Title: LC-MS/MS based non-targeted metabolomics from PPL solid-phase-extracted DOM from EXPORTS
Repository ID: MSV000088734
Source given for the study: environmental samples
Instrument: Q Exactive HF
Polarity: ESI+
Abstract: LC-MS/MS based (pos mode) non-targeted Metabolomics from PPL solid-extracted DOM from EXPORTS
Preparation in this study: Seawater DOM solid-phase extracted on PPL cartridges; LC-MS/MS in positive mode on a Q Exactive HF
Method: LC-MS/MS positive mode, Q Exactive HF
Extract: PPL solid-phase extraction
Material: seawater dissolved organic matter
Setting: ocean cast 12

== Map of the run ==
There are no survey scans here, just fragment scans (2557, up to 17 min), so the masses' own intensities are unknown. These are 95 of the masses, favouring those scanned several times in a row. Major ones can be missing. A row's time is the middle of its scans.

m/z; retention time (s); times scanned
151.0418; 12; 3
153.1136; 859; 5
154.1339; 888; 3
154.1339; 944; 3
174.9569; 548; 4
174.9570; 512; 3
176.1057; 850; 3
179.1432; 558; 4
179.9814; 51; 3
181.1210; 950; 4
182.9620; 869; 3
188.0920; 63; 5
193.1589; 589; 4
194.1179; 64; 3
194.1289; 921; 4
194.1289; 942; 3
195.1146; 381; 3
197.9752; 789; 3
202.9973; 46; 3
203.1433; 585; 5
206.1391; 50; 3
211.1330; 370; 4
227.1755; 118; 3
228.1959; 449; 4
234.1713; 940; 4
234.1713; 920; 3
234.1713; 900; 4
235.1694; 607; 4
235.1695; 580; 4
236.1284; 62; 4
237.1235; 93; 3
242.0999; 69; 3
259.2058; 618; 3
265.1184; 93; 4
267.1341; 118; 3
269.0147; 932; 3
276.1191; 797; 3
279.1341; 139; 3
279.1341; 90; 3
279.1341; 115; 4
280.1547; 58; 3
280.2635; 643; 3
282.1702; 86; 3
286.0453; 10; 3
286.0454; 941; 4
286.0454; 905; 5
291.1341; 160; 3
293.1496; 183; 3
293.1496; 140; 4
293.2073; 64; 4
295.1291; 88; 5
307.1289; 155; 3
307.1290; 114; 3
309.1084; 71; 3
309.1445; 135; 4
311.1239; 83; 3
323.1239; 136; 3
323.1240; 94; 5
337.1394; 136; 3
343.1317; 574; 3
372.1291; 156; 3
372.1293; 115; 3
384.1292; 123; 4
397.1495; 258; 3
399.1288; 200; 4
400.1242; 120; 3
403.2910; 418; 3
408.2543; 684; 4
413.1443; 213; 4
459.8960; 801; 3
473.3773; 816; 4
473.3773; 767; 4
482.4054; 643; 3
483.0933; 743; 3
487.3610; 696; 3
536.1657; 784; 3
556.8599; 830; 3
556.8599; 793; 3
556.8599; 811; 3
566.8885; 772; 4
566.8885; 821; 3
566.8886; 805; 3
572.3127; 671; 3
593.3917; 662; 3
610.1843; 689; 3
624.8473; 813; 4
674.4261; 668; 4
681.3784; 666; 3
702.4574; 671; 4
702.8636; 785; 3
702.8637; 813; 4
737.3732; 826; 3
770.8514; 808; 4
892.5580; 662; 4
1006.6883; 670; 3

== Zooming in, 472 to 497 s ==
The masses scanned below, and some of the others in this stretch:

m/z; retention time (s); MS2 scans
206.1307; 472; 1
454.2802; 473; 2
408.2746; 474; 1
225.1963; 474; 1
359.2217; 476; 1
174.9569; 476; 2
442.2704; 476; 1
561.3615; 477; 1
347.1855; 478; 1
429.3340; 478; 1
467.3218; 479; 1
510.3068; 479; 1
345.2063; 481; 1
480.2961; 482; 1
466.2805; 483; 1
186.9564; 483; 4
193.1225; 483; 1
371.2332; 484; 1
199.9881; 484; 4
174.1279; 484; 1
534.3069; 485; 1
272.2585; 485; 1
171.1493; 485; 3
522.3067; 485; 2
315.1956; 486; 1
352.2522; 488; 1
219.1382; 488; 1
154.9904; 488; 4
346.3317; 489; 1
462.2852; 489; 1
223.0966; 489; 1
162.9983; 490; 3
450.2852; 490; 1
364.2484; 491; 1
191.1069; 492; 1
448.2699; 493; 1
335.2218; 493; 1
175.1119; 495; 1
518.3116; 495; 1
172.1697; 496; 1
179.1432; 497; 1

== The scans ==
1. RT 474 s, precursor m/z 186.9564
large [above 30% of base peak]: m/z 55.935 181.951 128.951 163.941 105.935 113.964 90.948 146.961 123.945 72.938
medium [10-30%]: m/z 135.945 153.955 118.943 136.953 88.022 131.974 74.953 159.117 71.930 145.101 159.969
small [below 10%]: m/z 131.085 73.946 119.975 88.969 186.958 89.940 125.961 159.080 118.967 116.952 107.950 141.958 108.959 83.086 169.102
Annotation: Reads as inorganic or metal-containing ion.

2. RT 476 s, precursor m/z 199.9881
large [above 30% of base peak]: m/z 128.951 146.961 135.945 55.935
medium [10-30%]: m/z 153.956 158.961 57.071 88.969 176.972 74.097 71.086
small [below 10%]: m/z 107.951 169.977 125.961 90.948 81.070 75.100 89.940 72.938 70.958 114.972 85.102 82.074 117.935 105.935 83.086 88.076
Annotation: Reads as inorganic or metal-containing ion.

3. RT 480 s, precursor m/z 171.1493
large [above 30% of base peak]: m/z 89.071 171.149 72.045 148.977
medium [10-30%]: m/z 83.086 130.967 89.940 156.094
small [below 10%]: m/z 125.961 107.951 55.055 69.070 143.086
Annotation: C9H19N2O+; most likely C9H18N2O as [M+H]+. No structure assigned.
Possible structures for C9H18N2O [M+H]+ (probability): 3-Cyclohexyl-1,1-dimethylurea, CN(C)C(=O)NC1CCCCC1, p=0.49 | not listed, p=0.51
Annotated peaks: 171.149: C9H19N2O+ precursor | 89.071: C3H9N2O+ (C6H10 lost) | 83.086: C6H11+ (C3H8N2O lost) | 72.045: C3H6NO+ (C6H13N lost) | 69.070: C5H9+ | 55.055: C4H7+

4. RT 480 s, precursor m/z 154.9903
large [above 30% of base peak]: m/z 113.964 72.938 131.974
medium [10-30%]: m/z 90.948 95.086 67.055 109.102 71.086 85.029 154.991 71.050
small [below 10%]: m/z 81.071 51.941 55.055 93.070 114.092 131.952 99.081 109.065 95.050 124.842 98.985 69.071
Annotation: Reads as inorganic or metal-containing ion.

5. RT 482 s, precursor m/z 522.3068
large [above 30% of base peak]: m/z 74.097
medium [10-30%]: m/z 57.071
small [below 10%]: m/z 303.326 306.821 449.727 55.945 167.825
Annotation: Low-mass fragments fit 74.097 C4H12N+. Candidate ion formulas, none certain: C28H44NO8+, score 0.18.

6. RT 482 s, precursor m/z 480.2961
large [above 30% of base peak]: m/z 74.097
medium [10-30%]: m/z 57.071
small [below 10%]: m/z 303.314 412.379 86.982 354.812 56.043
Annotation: Low-mass fragments fit 74.097 C4H12N+. Candidate ion formulas, none certain: C26H42NO7+, score 0.19.

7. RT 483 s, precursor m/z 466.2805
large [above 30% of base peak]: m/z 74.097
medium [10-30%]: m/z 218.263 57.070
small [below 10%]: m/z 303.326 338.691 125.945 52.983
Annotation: Low-mass fragments fit 74.097 C4H12N+, 57.070 C4H9+. Candidate ion formulas, none certain: C25H40NO7+, score 0.43.

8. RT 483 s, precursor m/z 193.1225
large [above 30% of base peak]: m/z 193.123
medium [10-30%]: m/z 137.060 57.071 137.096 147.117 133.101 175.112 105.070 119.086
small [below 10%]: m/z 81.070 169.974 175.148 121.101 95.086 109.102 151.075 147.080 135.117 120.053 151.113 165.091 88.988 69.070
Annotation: C12H17O2+; most likely C12H16O2 as [M+H]+. No structure assigned.
Annotated peaks: 193.123: C12H17O2+ precursor | 175.112: C12H15O+ (H2O lost) | 165.091: C10H13O2+ (C2H4 lost) | 151.113: C10H15O+ (C2H2O lost) | 147.117: C11H15+ (CH2O2 lost) | 147.080: C10H11O+ (C2H6O lost) | 137.096: C9H13O+ (C3H4O lost) | 137.060: C8H9O2+ (C4H8 lost) | 135.117: C10H15+ (C2H2O2 lost) | 133.101: C10H13+ (C2H4O2 lost) | 121.101: C9H13+ (C3H4O2 lost) | 119.086: C9H11+ (C3H6O2 lost) | 109.102: C8H13+ (C4H4O2 lost) | 105.070: C8H9+ (C4H8O2 lost) | 95.086: C7H11+ (C5H6O2 lost) | 81.070: C6H9+ | 69.070: C5H9+ | 57.071: C4H9+

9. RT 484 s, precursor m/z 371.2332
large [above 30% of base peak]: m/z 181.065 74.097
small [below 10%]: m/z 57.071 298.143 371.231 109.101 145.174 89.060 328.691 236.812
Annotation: Best ion formula, uncertain: C22H31N2O3+.
Annotated peaks: 371.231: C22H31N2O3+ precursor | 181.065: C13H9O+ | 74.097: C4H12N+ | 57.071: C4H9+

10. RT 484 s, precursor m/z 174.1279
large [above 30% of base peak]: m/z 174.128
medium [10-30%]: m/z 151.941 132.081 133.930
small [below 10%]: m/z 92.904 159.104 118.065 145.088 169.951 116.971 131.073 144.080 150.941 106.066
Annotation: The ion is C12H16N+.

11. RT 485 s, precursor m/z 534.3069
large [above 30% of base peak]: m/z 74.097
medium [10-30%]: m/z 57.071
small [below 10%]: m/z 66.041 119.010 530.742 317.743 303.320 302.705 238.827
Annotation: Low-mass fragments fit 74.097 C4H12N+. Candidate ion formulas, none certain: C29H44NO8+, score 0.11.

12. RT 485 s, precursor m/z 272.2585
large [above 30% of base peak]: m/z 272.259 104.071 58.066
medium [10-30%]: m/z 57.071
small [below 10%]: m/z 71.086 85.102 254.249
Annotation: Likely 2-(Dodecyldimethylammonio)acetate, CCCCCCCCCCCC[N+](C)(C)CC(=O)[O-] or a close isomer (C16H33NO2, [M+H]+). Likely class: Carboxylic acids and derivatives.
Annotated peaks: 272.259: C16H34NO2+ precursor | 104.071: C4H10NO2+ | 85.102: C6H13+ | 71.086: C5H11+ | 58.066: C3H8N+ | 57.071: C4H9+

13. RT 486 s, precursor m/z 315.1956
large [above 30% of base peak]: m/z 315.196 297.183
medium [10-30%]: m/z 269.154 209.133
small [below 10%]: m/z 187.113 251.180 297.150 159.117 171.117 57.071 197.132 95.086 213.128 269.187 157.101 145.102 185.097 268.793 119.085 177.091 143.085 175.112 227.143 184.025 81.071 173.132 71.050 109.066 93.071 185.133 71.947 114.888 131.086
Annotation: The ion is C20H27O3+.
Annotated peaks: 315.196: C20H27O3+ precursor | 269.154: C18H21O2+ (C2H6O lost) | 251.180: C19H23+ (CH2O2 + H2O lost) | 213.128: C15H17O+ | 209.133: C16H17+ | 197.132: C15H17+ | 187.113: C13H15O+ | 185.133: C14H17+ | 185.097: C13H13O+ | 177.091: C11H13O2+ | 175.112: C12H15O+ | 171.117: C13H15+ | 159.117: C12H15+ | 157.101: C12H13+ | 145.102: C11H13+ | 143.085: C11H11+ | 131.086: C10H11+ | 119.085: C9H11+ | 109.066: C7H9O+ | 95.086: C7H11+ | 93.071: C7H9+ | 81.071: C6H9+ | 71.050: C4H7O+ | 57.071: C4H9+

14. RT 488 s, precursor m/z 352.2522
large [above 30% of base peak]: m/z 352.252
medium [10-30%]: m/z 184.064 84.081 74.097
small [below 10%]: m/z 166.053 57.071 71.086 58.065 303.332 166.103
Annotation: The ion is C17H38NO4S+.
Annotated peaks: 352.252: C17H38NO4S+ precursor | 184.064: C5H14NO4S+ | 166.053: C5H12NO3S+ | 84.081: C5H10N+ | 74.097: C4H12N+ | 71.086: C5H11+ | 58.065: C3H8N+ | 57.071: C4H9+

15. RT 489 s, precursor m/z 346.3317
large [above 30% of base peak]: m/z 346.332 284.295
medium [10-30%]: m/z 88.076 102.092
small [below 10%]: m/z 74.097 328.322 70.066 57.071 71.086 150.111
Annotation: Tentatively 2-[2-(2-hydroxyethoxy)ethyl-tetradecylamino]ethanol, CCCCCCCCCCCCCCN(CCO)CCOCCO or a related isomer (C20H43NO3, [M+H]+).
Annotated peaks: 346.332: C20H44NO3+ precursor | 328.322: C20H42NO2+ (H2O lost) | 284.295: C18H38NO+ (C2H6O2 lost) | 102.092: C5H12NO+ | 88.076: C4H10NO+ | 74.097: C4H12N+ | 71.086: C5H11+ | 70.066: C4H8N+ | 57.071: C4H9+

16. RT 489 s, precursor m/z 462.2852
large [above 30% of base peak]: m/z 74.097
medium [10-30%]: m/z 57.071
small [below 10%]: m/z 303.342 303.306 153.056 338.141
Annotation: Best ion formula, uncertain: C26H40NO6+. This scan alone may not settle the call.
Annotated peaks: 153.056: C8H9O3+ | 74.097: C4H12N+ | 57.071: C4H9+

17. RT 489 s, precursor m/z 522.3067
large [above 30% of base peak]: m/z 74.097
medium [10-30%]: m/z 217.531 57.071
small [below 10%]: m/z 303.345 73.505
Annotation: Best ion formula, uncertain: C28H44NO8+.
Annotated peaks: 74.097: C4H12N+ | 57.071: C4H9+

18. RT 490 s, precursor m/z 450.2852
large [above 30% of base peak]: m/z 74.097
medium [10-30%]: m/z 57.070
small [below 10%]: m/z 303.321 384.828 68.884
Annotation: Best ion formula, uncertain: C25H40NO6+. This scan alone may not settle the call.
Annotated peaks: 74.097: C4H12N+ | 57.070: C4H9+

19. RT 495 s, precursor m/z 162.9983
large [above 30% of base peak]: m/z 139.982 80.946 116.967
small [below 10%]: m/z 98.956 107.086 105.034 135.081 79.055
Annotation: Reads as inorganic or metal-containing ion. This scan alone may not settle the call.

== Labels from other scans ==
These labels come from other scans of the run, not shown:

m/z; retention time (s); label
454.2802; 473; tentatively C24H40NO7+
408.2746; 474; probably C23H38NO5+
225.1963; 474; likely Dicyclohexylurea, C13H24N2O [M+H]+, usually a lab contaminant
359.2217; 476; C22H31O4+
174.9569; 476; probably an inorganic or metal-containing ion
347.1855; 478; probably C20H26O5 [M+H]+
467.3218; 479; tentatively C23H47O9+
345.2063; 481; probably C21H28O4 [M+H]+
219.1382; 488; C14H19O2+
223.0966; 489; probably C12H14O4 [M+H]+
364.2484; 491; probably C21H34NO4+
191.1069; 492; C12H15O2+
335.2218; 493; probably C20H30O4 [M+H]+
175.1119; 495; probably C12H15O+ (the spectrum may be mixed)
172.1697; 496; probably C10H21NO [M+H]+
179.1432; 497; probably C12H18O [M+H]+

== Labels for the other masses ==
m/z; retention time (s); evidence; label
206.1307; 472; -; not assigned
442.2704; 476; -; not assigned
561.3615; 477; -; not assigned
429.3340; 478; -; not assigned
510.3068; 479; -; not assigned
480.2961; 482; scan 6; not assigned
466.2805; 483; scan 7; not assigned
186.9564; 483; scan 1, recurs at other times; probably an inorganic or metal-containing ion (perhaps background, or a peak's tail)
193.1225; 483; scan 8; probably C12H16O2 [M+H]+
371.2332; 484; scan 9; tentatively C22H31N2O3+
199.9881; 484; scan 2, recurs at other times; probably an inorganic or metal-containing ion (perhaps background, or a peak's tail)
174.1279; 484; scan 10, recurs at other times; probably C12H16N+ (perhaps background, or a peak's tail)
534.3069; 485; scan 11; not assigned
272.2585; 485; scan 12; likely 2-(Dodecyldimethylammonio)acetate or an isomer, C16H33NO2 [M+H]+, usually a lab contaminant
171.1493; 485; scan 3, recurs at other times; probably C9H18N2O [M+H]+ (perhaps background, or a peak's tail)
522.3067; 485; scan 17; tentatively C28H44NO8+
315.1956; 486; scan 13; C20H27O3+
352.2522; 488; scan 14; C17H38NO4S+
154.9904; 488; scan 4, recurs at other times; probably an inorganic or metal-containing ion (perhaps background, or a peak's tail)
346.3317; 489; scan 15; tentatively 2-[2-(2-hydroxyethoxy)ethyl-tetradecylamino]ethanol or an isomer, C20H43NO3 [M+H]+, usually a lab contaminant
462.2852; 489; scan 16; tentatively C26H40NO6+
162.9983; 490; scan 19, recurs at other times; probably an inorganic or metal-containing ion (perhaps background, or a peak's tail)
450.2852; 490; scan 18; tentatively C25H40NO6+
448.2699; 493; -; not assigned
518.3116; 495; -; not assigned